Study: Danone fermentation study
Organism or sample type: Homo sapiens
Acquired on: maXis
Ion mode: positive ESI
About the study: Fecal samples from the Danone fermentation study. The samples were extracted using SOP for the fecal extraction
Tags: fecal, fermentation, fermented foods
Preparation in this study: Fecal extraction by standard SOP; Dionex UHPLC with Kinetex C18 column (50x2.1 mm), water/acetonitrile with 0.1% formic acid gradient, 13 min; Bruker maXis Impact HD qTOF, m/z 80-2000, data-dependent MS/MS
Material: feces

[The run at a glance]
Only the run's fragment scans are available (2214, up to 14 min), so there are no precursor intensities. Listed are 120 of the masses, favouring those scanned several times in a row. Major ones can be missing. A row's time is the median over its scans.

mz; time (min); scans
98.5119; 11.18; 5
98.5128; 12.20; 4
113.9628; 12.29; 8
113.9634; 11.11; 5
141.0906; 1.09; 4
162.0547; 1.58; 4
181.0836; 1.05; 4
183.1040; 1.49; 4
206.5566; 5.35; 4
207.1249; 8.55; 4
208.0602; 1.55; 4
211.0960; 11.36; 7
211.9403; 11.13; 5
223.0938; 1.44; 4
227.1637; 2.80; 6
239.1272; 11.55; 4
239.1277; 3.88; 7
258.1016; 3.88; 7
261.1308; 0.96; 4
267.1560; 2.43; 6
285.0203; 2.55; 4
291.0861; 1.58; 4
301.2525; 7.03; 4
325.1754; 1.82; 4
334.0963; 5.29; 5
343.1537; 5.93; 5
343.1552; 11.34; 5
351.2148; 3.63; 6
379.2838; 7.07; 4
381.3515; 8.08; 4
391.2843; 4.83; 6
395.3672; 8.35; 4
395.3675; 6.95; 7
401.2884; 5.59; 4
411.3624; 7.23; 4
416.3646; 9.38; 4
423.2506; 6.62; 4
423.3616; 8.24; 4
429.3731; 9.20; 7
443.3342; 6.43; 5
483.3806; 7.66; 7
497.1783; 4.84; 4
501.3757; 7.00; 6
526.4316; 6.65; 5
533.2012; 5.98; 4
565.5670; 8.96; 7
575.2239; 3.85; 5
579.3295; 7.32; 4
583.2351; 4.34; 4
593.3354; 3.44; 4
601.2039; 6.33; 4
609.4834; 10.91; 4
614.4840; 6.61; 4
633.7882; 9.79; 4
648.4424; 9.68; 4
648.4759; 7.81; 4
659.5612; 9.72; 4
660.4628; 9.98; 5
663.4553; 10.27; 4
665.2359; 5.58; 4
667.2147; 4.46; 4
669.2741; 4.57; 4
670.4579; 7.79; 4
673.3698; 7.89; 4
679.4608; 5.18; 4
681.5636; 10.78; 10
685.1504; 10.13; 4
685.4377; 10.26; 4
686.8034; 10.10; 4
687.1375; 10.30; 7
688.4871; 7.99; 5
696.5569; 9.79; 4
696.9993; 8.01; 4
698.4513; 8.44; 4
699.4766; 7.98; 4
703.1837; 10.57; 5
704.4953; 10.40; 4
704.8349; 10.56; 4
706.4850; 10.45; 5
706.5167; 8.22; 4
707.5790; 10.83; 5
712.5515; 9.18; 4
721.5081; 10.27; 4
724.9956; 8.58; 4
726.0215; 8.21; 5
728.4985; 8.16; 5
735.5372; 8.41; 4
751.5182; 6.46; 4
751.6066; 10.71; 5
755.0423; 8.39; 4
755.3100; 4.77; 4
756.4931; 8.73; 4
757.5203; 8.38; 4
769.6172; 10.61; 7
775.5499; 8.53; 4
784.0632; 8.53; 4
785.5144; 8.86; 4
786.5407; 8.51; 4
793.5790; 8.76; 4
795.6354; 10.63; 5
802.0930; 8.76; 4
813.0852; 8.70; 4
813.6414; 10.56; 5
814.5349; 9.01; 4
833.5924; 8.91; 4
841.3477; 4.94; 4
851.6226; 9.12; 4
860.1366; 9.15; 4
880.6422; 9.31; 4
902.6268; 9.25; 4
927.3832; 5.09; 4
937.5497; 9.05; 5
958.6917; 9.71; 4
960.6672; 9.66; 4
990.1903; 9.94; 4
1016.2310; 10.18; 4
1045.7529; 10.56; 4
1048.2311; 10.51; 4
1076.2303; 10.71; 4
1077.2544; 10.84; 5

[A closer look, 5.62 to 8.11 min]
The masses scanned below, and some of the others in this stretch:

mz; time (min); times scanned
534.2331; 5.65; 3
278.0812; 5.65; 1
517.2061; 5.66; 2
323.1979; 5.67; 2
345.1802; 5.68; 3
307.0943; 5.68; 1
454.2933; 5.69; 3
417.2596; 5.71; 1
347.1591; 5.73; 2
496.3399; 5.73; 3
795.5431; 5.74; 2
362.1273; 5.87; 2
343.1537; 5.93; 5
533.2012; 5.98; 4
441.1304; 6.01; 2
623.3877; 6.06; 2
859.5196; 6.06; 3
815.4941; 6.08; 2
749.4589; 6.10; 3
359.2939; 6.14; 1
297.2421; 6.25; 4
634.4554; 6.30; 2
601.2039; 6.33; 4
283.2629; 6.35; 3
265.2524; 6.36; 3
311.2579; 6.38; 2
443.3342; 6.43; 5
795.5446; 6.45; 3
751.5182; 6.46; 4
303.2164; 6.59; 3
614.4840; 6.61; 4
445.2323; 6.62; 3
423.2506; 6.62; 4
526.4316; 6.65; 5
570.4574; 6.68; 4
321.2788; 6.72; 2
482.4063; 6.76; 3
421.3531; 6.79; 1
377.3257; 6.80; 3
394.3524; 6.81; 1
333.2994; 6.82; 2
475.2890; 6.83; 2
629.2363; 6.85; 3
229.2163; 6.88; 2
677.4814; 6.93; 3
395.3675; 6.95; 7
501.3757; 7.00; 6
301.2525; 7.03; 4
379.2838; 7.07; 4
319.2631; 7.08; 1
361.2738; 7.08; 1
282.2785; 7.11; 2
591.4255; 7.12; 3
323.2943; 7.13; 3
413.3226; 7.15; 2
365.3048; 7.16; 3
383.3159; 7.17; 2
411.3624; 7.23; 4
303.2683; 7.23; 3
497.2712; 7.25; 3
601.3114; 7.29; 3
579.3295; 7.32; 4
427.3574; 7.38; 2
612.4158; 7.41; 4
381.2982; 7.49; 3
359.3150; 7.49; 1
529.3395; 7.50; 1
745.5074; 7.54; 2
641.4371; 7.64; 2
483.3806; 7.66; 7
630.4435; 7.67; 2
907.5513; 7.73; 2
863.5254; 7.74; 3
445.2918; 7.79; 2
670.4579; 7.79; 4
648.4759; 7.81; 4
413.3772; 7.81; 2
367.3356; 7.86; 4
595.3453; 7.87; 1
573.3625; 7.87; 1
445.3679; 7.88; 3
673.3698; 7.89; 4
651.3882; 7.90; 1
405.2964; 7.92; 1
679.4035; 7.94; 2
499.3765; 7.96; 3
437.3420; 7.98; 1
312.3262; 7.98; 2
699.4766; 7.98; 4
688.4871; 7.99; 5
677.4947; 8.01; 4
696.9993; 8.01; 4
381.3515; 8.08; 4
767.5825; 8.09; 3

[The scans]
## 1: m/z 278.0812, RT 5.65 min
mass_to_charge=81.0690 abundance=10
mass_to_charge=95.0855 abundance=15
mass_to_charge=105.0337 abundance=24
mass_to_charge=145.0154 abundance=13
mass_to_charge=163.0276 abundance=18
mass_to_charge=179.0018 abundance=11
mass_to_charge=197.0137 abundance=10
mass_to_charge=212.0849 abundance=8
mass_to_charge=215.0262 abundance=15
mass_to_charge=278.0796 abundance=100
Tentative composition C17H12NO3+.

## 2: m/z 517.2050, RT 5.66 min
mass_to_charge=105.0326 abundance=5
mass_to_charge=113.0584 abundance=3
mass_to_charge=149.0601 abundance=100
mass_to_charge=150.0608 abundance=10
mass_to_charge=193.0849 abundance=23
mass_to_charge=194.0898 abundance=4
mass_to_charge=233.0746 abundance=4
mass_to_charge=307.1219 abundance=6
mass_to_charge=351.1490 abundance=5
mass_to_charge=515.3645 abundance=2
Tentative composition C27H33O10+. This scan alone may not settle the call. Confidence 0.76.
Annotated peaks: m/z 105.0326 C7H5O+ | m/z 149.0601 C9H9O2+ | m/z 193.0849 C11H13O3+

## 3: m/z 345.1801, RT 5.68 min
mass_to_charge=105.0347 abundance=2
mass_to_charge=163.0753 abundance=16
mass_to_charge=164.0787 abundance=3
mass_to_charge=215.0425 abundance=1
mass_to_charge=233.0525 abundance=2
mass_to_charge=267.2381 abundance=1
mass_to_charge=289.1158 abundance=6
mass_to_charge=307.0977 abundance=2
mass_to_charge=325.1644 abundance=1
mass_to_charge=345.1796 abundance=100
C19H25N2O4+; most likely C19H24N2O4 as [M+H]+. No structure assigned. This scan alone may not settle the call. Confidence 0.76.
Annotated peaks: m/z 163.0753 C10H11O2+ | m/z 345.1796 C19H25N2O4+ (precursor)

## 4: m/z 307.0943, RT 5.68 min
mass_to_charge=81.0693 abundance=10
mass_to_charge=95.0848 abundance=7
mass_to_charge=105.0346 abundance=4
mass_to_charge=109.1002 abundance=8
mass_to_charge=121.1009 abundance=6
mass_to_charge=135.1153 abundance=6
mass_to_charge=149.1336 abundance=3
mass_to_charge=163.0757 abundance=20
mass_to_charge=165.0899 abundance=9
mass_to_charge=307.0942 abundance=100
Tentative composition C17H16NaO4+. This scan alone may not settle the call. Confidence 0.89.
Annotated peaks: m/z 81.0693 C6H9+ | m/z 95.0848 C7H11+ | m/z 121.1009 C9H13+ | m/z 163.0757 C10H11O2+ | m/z 165.0899 C10H13O2+ | m/z 307.0942 C17H16NaO4+ (precursor)
Chance of each structure for C17H16O4 [M+Na]+: Flavokawain b, COc1cc(O)c(C(=O)C=Cc2ccccc2)c(OC)c1, p=8% | Alpinetin Methyl Ether, COc1cc(OC)c2c(c1)OC(c1ccccc1)CC2=O, p=5% | COc1cc(O)c2c(c1C)OC(c1ccccc1)CC2=O, p=5% | Comptonin, COc1c(C)c(O)cc2c1C(=O)CC(c1ccccc1)O2, p=3% | none of these, p=79%

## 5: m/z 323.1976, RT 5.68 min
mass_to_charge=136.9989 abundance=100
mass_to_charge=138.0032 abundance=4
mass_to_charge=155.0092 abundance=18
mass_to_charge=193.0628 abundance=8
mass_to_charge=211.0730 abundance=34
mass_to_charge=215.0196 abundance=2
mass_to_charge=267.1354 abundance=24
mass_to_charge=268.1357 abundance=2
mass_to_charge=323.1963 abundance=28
[M+H]+ of C15H31O5P, probably butyl 3-dibutoxyphosphorylpropanoate, CCCCOC(=O)CCP(=O)(OCCCC)OCCCC. Confidence 0.71. Class: Organic phosphonic acids and derivatives.
Annotated peaks: m/z 136.9989 C3H6O4P+ | m/z 155.0092 C3H8O5P+ | m/z 193.0628 C7H14O4P+ | m/z 211.0730 C7H16O5P+ | m/z 267.1354 C11H24O5P+ | m/z 323.1963 C15H32O5P+ (precursor)
Chance of each structure for C15H31O5P [M+H]+: butyl 3-dibutoxyphosphorylpropanoate, CCCCOC(=O)CCP(=O)(OCCCC)OCCCC, p=71% | none of these, p=29%

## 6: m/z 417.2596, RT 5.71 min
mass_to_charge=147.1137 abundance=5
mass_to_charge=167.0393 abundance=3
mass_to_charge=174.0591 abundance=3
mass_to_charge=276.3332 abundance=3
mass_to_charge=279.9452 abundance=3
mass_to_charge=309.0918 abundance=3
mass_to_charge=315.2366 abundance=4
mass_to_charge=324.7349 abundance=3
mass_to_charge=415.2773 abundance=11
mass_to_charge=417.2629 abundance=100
Tentative composition C23H38NaO5+. This scan alone may not settle the call.

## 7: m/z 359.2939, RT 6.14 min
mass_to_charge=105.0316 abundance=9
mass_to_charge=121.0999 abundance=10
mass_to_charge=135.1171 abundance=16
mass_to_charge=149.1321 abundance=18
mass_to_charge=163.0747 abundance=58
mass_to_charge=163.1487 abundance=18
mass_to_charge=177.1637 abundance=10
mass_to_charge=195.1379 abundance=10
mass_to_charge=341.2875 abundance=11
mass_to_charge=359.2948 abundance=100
The ion is C24H39O2+. Confidence 1.00. Class: Steroids and steroid derivatives.
Annotated peaks: m/z 135.1171 C10H15+ | m/z 149.1321 C11H17+ | m/z 163.0747 C10H11O2+ | m/z 163.1487 C12H19+ | m/z 177.1637 C13H21+ | m/z 195.1379 C12H19O2+ | m/z 359.2948 C24H39O2+ (precursor)

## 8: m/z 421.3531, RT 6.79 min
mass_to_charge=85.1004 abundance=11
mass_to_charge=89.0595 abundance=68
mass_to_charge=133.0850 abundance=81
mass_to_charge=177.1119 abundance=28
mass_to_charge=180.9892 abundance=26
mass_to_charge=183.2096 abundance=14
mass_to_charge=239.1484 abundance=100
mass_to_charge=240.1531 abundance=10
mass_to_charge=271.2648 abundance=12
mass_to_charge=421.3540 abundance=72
C23H49O6+; most likely C23H48O6 as [M+H]+. No structure assigned. Confidence 0.94. Class: Organooxygen compounds.
Annotated peaks: m/z 85.1004 C6H13+ | m/z 183.2096 C13H27+ | m/z 239.1484 C10H23O6+ | m/z 421.3540 C23H49O6+ (precursor)
Chance of each structure for C23H48O6 [M+H]+: 2-[2-[2-[2-(2-tridecoxyethoxy)ethoxy]ethoxy]ethoxy]ethanol, CCCCCCCCCCCCCOCCOCCOCCOCCOCCO, p=46% | CC(C)CC(C)CC(C)CC(C)COCCOCCOCCOCCOCCO, p=4% | CC(C)CC(C)CCCC(C)CCOCCOCCOCCOCCOCCO, p=3% | none of these, p=47%

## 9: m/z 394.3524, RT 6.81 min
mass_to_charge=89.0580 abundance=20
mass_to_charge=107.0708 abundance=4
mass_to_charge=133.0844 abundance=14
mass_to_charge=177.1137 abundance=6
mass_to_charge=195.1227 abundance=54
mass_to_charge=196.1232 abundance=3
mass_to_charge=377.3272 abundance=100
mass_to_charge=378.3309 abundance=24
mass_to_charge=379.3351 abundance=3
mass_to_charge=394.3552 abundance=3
C21H48NO5+; most likely C21H44O5 as [M+NH4]+. No structure assigned. Confidence 0.92. Class: Organooxygen compounds.
Annotated peaks: m/z 195.1227 C8H19O5+ | m/z 377.3272 C21H45O5+ | m/z 394.3552 C21H48NO5+ (precursor)
Chance of each structure for C21H44O5 [M+NH4]+: 2-[2-[2-(2-tridecoxyethoxy)ethoxy]ethoxy]ethanol, CCCCCCCCCCCCCOCCOCCOCCOCCO, p=26% | 2-[2-[2-[2-(11-methyldodecoxy)ethoxy]ethoxy]ethoxy]ethanol, CC(C)CCCCCCCCCCOCCOCCOCCOCCO, p=3% | none of these, p=71%

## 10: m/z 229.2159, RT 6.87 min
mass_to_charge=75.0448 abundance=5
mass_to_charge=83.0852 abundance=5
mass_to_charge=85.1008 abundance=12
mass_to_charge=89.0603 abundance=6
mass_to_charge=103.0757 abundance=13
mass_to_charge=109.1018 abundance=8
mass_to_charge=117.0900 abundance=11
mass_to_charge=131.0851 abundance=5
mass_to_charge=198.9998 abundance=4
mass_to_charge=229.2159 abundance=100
C14H29O2+; most likely C14H28O2 as [M+H]+. No structure assigned. Confidence 0.95. Class: Fatty Acyls.
Annotated peaks: m/z 75.0448 C3H7O2+ | m/z 83.0852 C6H11+ | m/z 85.1008 C6H13+ | m/z 103.0757 C5H11O2+ | m/z 109.1018 C8H13+ | m/z 117.0900 C6H13O2+ | m/z 229.2159 C14H29O2+ (precursor)
Chance of each structure for C14H28O2 [M+H]+: Ethyl dodecanoate, CCCCCCCCCCCC(=O)OCC, p=36% | Myristic acid, CCCCCCCCCCCCCC(=O)O, p=18% | Dodecyl acetate, CCCCCCCCCCCCOC(C)=O, p=5% | none of these, p=41%

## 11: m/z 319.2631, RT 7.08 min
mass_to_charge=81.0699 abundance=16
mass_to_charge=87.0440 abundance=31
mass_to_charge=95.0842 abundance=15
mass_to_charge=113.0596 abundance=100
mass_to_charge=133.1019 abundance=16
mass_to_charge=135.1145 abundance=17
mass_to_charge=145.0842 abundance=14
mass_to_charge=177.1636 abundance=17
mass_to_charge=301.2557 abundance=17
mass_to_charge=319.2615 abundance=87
The ion is C21H35O2+. Confidence 1.00.
Annotated peaks: m/z 81.0699 C6H9+ | m/z 87.0440 C4H7O2+ | m/z 113.0596 C6H9O2+ | m/z 177.1636 C13H21+ | m/z 319.2615 C21H35O2+ (precursor)
Chance of each structure for C21H34O2 [M+H]+: 3alpha-hydroxy-5alpha-pregnan-20-one, CC(=O)C1CCC2C3CCC4CC(O)CCC4(C)C3CCC12C, p=10% | CC(=CC(=O)O)CCC1(C)C(C)CCC2(C)C(C)=CCCC21C, p=4% | CC(=CCC(=O)O)CCC1C(C)=CCC2C(C)(C)CCCC12C, p=4% | none of these, p=82%

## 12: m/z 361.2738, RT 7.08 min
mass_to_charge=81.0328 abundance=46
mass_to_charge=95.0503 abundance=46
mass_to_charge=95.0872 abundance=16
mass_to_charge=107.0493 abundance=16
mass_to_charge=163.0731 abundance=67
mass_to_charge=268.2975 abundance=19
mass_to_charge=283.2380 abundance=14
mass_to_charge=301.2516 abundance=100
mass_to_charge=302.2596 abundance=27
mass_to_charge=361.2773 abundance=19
The ion is C23H37O3+. Confidence 0.98.
Annotated peaks: m/z 81.0328 C5H5O+ | m/z 107.0493 C7H7O+ | m/z 301.2516 C21H33O+ | m/z 302.2596 C21H34O+•
Chance of each structure for C23H36O3 [M+H]+: 3alpha-Acetyloxy-5alpha-pregnan-20-one, CC(=O)OC1CCC2(C)C(CCC3C2CCC2(C)C(C(C)=O)CCC32)C1, p=14% | CC(=O)OC1CCC2C3CCC4CC(C(C)=O)CCC4(C)C3CCC12C, p=11% | CC(=O)OC1CCCC2CCC3C4CCC(C(C)=O)C4(C)CCC3C21C, p=9% | CC(=O)OC(C)C1CCC2C3CCC4CC(=O)CCC4(C)C3CCC12C, p=8% | CC(=O)OC1(C)CCC2C(CCC3C2CCC2(C)C(C(C)=O)CCC32)C1, p=8% | none of these, p=50%

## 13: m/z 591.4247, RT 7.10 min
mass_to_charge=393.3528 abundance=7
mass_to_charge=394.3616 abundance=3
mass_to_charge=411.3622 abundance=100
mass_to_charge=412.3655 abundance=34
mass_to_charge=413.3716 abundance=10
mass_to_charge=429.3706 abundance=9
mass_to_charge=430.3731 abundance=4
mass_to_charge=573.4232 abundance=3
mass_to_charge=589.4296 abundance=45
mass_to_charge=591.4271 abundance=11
C35H59O7+; most likely C35H58O7 as [M+H]+. No structure assigned. Confidence 0.93.
Annotated peaks: m/z 393.3528 C29H45+ | m/z 411.3622 C29H47O+ | m/z 429.3706 C29H49O2+ | m/z 591.4271 C35H59O7+ (precursor)
Chance of each structure for C35H58O7 [M+H]+: CCC(CCC(C)C1CCC2C3C(=O)C=C4CC(OC5OC(CO)C(O)C(O)C5O)CCC4(C)C3CCC12C)C(C)C, p=47% | none of these, p=53%

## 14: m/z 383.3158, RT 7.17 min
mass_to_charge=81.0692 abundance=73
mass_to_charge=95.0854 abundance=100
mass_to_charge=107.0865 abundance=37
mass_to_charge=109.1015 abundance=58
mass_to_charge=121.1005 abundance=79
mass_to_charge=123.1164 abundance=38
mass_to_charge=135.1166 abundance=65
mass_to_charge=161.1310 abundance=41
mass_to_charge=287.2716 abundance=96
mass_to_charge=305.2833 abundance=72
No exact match. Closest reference: Avocadene 2-acetate, C=CCCCCCCCCCCCC(O)CC(CO)OC(C)=O ([M+H]+ 329.2686), shifted by +54.0470 (+C4H6). Formula C23H42O4, [M+H]+. The formula is firmer than the structure.
Annotated peaks: m/z 81.0692 C6H9+ | m/z 95.0854 C7H11+ | m/z 109.1015 C8H13+ | m/z 121.1005 C9H13+ | m/z 123.1164 C9H15+ | m/z 135.1166 C10H15+ | m/z 287.2716 C21H35+ | m/z 305.2833 C21H37O+

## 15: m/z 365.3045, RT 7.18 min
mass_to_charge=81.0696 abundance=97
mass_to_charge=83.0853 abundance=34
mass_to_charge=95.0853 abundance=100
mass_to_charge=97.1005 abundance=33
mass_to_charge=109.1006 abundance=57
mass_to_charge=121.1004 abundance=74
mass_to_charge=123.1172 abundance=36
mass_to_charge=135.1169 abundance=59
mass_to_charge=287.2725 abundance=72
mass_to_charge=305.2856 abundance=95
Appears at about the same time as scan 14, and together they fit one molecule, C23H42O4, as [M+H]+ there and [M+H-H2O]+ here. That would make the ion C23H41O3+.
Annotated peaks: m/z 81.0696 C6H9+ | m/z 83.0853 C6H11+ | m/z 95.0853 C7H11+ | m/z 97.1005 C7H13+ | m/z 109.1006 C8H13+ | m/z 121.1004 C9H13+ | m/z 123.1172 C9H15+ | m/z 135.1169 C10H15+ | m/z 287.2725 C21H35+

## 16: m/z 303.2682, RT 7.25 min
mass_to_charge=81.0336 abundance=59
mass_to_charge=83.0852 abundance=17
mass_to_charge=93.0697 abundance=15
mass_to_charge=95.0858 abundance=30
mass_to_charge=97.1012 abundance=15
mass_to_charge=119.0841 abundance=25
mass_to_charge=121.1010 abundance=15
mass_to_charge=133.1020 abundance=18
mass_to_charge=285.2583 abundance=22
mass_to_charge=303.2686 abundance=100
The ion is C21H35O+. Confidence 1.00.
Annotated peaks: m/z 81.0336 C5H5O+ | m/z 83.0852 C6H11+ | m/z 93.0697 C7H9+ | m/z 95.0858 C7H11+ | m/z 97.1012 C7H13+ | m/z 121.1010 C9H13+ | m/z 285.2583 C21H33+ | m/z 303.2686 C21H35O+ (precursor)
Chance of each structure for C21H34O [M+H]+: 2-[(8Z,11Z)-heptadeca-8,11-dienyl]furan, CCCCCC=CCC=CCCCCCCCc1ccco1, p=11% | none of these, p=89%

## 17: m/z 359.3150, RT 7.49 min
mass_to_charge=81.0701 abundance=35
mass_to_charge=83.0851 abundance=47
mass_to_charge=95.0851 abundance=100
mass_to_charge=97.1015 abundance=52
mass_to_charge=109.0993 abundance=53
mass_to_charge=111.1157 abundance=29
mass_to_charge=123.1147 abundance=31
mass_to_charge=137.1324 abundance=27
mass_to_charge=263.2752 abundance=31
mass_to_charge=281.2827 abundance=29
C21H43O4+; most likely C21H42O4 as [M+H]+. No structure assigned. Confidence 0.96. Class: Fatty Acyls.
Annotated peaks: m/z 81.0701 C6H9+ | m/z 83.0851 C6H11+ | m/z 95.0851 C7H11+ | m/z 97.1015 C7H13+ | m/z 111.1157 C8H15+ | m/z 137.1324 C10H17+ | m/z 281.2827 C19H37O+
Chance of each structure for C21H42O4 [M+H]+: CCCCCCCCCCCCCCCC(O)CC(O)COC(C)=O (in silico), p=15% | none of these, p=85%

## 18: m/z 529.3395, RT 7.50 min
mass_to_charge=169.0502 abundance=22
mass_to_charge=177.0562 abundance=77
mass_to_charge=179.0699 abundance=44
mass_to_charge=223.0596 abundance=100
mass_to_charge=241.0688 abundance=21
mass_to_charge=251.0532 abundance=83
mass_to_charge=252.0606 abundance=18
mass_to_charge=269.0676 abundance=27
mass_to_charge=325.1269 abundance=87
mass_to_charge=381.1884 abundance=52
Tentative composition C28H49O9+. This scan alone may not settle the call.

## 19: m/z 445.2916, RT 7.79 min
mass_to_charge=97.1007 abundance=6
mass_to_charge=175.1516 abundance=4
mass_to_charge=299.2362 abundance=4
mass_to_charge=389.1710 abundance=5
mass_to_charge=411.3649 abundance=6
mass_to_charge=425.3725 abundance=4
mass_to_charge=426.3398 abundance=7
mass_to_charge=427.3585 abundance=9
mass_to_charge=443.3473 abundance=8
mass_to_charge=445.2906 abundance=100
Tentative composition C25H42NaO5+. Another ion of the same compound would help confirm this.

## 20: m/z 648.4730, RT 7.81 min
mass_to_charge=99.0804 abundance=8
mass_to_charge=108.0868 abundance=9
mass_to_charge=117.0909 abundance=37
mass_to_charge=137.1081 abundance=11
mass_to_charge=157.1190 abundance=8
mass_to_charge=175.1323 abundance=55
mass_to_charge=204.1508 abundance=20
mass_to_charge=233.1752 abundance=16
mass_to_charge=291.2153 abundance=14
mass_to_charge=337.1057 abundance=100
Low-mass fragments fit 117.0909 C6H13O2+, 99.0804 C6H11O+.

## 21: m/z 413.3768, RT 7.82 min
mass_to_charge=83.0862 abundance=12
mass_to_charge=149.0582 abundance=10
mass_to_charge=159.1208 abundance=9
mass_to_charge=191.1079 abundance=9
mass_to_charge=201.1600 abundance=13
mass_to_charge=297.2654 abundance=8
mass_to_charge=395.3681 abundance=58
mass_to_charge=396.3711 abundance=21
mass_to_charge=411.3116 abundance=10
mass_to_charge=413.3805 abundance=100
Low-mass fragments fit 83.0862 C6H11+.

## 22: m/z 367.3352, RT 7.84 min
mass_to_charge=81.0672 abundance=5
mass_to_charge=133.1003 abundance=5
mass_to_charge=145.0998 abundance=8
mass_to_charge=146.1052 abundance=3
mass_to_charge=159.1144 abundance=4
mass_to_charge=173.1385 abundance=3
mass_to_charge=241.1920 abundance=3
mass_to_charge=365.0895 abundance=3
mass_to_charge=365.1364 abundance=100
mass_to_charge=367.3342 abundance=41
The ion is C27H43+. This scan alone may not settle the call. Much of the strong signal is not assigned to this ion.

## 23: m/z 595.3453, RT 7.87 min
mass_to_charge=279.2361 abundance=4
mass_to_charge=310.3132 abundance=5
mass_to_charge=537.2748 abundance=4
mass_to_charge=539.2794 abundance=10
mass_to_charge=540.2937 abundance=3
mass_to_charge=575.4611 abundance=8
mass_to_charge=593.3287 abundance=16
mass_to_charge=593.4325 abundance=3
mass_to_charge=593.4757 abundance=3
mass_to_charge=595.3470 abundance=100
Tentative composition C30H52NaO10+. Another ion of the same compound would help confirm this.

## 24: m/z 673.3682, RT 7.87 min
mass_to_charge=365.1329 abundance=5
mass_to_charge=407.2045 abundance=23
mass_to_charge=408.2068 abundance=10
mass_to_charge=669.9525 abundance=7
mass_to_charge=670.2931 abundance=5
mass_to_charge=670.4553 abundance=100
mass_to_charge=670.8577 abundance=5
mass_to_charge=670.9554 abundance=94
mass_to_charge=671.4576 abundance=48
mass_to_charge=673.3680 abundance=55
Tentative composition C39H54NaO8+. Another ion of the same compound would help confirm this. Much of the strong signal is not assigned to this ion.

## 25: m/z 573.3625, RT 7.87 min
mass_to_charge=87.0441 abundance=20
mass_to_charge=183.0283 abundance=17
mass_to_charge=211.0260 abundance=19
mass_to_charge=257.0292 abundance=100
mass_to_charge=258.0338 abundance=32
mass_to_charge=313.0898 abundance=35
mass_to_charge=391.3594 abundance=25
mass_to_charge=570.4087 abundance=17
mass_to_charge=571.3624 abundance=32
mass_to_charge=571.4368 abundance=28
Tentative composition C30H53O10+. This scan alone may not settle the call.

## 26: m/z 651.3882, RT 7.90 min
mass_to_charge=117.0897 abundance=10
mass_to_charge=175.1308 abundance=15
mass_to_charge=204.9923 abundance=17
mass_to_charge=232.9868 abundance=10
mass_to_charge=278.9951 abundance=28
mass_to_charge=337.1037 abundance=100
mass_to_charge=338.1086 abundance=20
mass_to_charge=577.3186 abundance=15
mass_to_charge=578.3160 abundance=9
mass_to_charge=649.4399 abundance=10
Tentative composition C39H55O8+. This scan alone may not settle the call.

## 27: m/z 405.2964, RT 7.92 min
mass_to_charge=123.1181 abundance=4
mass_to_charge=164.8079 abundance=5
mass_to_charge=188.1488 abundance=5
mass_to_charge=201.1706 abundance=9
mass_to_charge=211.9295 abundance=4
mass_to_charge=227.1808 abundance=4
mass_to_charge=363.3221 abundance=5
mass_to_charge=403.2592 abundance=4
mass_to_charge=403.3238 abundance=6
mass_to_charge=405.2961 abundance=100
The ion is C23H42NaO4+. Another ion of the same compound would help confirm this.

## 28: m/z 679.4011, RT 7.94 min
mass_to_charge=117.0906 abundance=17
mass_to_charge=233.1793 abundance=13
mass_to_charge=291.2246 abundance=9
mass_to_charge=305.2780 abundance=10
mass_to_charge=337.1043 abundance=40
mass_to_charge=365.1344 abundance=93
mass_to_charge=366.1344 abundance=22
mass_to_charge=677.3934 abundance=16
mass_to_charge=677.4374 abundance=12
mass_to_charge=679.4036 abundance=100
Tentative composition C37H59O11+. This scan alone may not settle the call.

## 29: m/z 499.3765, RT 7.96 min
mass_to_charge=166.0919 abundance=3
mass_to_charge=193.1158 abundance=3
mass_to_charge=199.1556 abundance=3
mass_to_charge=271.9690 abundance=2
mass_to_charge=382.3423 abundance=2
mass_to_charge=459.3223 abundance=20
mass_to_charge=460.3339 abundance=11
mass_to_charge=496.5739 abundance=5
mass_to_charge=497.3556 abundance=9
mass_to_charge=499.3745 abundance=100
Tentative composition C32H51O4+. This scan alone may not settle the call.

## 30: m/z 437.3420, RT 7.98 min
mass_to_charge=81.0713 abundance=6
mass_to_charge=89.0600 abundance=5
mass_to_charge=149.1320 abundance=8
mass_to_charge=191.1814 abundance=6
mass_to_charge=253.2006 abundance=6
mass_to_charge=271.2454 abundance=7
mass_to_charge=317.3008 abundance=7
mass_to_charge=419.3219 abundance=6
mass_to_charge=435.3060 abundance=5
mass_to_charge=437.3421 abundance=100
Tentative composition C30H45O2+. This scan alone may not settle the call.

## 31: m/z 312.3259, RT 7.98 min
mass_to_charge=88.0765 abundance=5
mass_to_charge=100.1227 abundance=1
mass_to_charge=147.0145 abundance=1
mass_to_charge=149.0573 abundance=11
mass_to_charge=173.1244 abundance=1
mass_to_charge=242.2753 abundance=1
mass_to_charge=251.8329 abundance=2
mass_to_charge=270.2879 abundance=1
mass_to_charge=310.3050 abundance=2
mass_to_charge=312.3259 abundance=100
The ion is C20H42NO+. This scan alone may not settle the call.

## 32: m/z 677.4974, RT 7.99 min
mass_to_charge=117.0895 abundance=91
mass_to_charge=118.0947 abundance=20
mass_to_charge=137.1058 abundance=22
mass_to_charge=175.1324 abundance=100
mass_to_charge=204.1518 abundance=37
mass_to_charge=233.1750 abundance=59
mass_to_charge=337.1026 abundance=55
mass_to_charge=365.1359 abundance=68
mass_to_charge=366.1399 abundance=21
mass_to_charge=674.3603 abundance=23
Tentative composition C40H69O8+. This scan alone may not settle the call.

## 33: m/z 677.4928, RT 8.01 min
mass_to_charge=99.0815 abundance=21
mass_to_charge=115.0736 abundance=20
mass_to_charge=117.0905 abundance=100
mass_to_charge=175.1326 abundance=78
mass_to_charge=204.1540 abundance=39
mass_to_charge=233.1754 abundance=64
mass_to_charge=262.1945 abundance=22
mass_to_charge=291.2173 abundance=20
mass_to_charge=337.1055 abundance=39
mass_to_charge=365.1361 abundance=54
No annotation.

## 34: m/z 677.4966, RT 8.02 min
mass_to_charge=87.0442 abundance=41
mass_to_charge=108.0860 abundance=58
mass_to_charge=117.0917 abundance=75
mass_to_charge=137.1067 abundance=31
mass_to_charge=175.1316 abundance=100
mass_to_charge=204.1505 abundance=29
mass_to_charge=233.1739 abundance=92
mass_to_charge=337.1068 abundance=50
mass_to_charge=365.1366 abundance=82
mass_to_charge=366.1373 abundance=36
Tentative composition C40H69O8+. This scan alone may not settle the call.

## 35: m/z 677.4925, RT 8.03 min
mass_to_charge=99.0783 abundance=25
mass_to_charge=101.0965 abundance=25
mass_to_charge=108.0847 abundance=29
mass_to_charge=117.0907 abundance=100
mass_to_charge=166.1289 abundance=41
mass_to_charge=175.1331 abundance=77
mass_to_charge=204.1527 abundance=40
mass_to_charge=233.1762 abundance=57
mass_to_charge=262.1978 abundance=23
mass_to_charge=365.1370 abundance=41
Low-mass fragments fit 101.0965 C6H13O+.

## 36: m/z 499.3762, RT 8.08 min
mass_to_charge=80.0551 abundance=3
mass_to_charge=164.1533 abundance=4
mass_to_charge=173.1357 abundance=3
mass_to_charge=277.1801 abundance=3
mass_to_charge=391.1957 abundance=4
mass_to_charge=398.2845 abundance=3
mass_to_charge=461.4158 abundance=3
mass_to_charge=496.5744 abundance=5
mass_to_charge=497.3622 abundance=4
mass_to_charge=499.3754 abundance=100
Tentative composition C30H52NaO4+. This scan alone may not settle the call.

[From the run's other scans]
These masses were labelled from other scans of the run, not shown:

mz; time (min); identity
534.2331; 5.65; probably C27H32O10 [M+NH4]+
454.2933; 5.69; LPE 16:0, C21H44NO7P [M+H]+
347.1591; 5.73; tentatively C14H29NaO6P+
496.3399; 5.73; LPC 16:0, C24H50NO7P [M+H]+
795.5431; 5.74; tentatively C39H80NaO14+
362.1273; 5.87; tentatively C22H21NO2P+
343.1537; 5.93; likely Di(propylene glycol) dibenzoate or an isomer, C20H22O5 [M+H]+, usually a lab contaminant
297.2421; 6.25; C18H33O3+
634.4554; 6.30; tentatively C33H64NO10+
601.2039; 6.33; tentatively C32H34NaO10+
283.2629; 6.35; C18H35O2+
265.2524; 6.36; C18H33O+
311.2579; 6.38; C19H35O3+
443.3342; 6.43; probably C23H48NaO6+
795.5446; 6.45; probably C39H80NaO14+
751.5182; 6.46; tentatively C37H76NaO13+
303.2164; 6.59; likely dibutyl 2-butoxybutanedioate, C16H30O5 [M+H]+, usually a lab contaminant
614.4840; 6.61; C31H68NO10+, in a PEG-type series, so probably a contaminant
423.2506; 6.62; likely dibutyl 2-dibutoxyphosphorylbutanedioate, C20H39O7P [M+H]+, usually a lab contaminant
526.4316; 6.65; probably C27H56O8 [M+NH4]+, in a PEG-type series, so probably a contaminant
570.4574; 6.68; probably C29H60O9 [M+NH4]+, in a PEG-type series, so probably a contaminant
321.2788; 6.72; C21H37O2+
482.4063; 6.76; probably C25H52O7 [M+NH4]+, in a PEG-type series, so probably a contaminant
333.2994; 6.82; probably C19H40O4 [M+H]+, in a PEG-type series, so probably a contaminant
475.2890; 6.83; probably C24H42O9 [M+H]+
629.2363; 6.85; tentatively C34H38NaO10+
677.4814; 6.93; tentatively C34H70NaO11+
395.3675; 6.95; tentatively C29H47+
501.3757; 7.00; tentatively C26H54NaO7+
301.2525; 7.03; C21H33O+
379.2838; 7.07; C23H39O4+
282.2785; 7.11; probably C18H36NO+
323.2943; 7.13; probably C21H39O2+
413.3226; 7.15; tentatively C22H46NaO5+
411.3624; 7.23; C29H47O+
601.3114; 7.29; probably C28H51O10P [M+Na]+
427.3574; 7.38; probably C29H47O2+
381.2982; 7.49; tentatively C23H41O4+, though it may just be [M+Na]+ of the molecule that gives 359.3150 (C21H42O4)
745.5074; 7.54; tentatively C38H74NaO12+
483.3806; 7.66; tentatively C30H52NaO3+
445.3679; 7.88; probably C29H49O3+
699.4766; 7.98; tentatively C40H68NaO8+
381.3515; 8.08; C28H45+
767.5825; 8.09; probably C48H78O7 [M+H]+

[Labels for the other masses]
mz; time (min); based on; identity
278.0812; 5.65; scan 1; tentatively C17H12NO3+
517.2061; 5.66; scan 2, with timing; probably [M+H]+ of the molecule that gives 534.2331 (C27H32O10)
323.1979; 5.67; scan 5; likely butyl 3-dibutoxyphosphorylpropanoate, C15H31O5P [M+H]+, usually a lab contaminant
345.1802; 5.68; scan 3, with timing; probably C19H24N2O4 [M+H]+, though it may just be [M+Na]+ of the molecule that gives 323.1979 (likely butyl 3-dibutoxyphosphorylpropanoate), usually a lab contaminant
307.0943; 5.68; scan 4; tentatively C17H16NaO4+
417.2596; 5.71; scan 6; tentatively C23H38NaO5+
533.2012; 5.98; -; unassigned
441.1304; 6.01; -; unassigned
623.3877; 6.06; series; likely a PEG-type polymer or detergent, in a series 44.026 Da apart in neutral mass
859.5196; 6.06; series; likely a PEG-type polymer or detergent, in a series 44.026 Da apart in neutral mass
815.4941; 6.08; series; likely a PEG-type polymer or detergent, in a series 44.026 Da apart in neutral mass
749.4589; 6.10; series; likely a PEG-type polymer or detergent, in a series 44.026 Da apart in neutral mass
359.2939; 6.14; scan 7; C24H39O2+
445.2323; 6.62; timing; probably [M+Na]+ of the molecule that gives 423.2506 (likely dibutyl 2-dibutoxyphosphorylbutanedioate), usually a lab contaminant
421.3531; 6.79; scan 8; probably C23H48O6 [M+H]+, in a PEG-type series, so probably a contaminant
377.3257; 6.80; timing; probably [M+H]+ of the molecule that gives 394.3524 (C21H44O5), in a PEG-type series, so probably a contaminant
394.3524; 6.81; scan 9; probably C21H44O5 [M+NH4]+, in a PEG-type series, so probably a contaminant
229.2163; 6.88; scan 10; probably C14H28O2 [M+H]+
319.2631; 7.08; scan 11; C21H35O2+
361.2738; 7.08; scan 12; C23H37O3+
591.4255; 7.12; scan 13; probably C35H58O7 [M+H]+
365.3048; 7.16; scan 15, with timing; probably [M+H-H2O]+ of the molecule that gives 383.3159 (C23H42O4)
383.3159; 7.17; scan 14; probably C23H42O4 [M+H]+
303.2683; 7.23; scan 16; C21H35O+
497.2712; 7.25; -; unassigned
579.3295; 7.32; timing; probably [M+H]+ of the molecule that gives 601.3114 (C28H51O10P)
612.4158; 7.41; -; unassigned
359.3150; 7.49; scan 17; probably C21H42O4 [M+H]+
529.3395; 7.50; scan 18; tentatively C28H49O9+
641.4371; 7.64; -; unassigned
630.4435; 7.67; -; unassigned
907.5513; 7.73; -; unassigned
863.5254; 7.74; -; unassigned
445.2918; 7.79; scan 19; tentatively C25H42NaO5+
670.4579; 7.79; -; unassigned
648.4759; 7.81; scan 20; unassigned
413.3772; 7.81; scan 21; unassigned
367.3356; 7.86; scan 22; probably C27H43+ (the spectrum may be mixed)
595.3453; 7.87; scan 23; tentatively C30H52NaO10+
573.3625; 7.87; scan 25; tentatively C30H53O10+
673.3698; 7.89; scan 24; tentatively C39H54NaO8+ (the spectrum may be mixed)
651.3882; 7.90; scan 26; tentatively C39H55O8+
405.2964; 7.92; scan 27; probably C23H42NaO4+
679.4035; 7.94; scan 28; tentatively C37H59O11+
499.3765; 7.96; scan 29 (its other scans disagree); tentatively C32H51O4+
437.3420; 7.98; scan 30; tentatively C30H45O2+
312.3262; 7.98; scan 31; probably C20H42NO+
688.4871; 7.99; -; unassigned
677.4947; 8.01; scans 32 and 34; tentatively C40H69O8+
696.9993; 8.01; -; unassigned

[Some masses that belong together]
- At 5.65 min, 2 masses probably come from one molecule, C27H32O10: 534.2331 [M+NH4]+ and 517.2061 [M+H]+.
- At 6.62 min, 2 masses probably come from one molecule, likely dibutyl 2-dibutoxyphosphorylbutanedioate (C20H39O7P), usually a lab contaminant: 423.2506 [M+H]+ and 445.2323 [M+Na]+.
- At 6.81 min, 2 masses probably come from one molecule, C21H44O5, in a PEG-type series, so probably a contaminant: 394.3524 [M+NH4]+ and 377.3257 [M+H]+.
- At 7.17 min, 2 masses probably come from one molecule, C23H42O4: 383.3159 [M+H]+ and 365.3048 [M+H-H2O]+.
- At 7.29 min, 2 masses probably come from one molecule, C28H51O10P: 601.3114 [M+Na]+ and 579.3295 [M+H]+.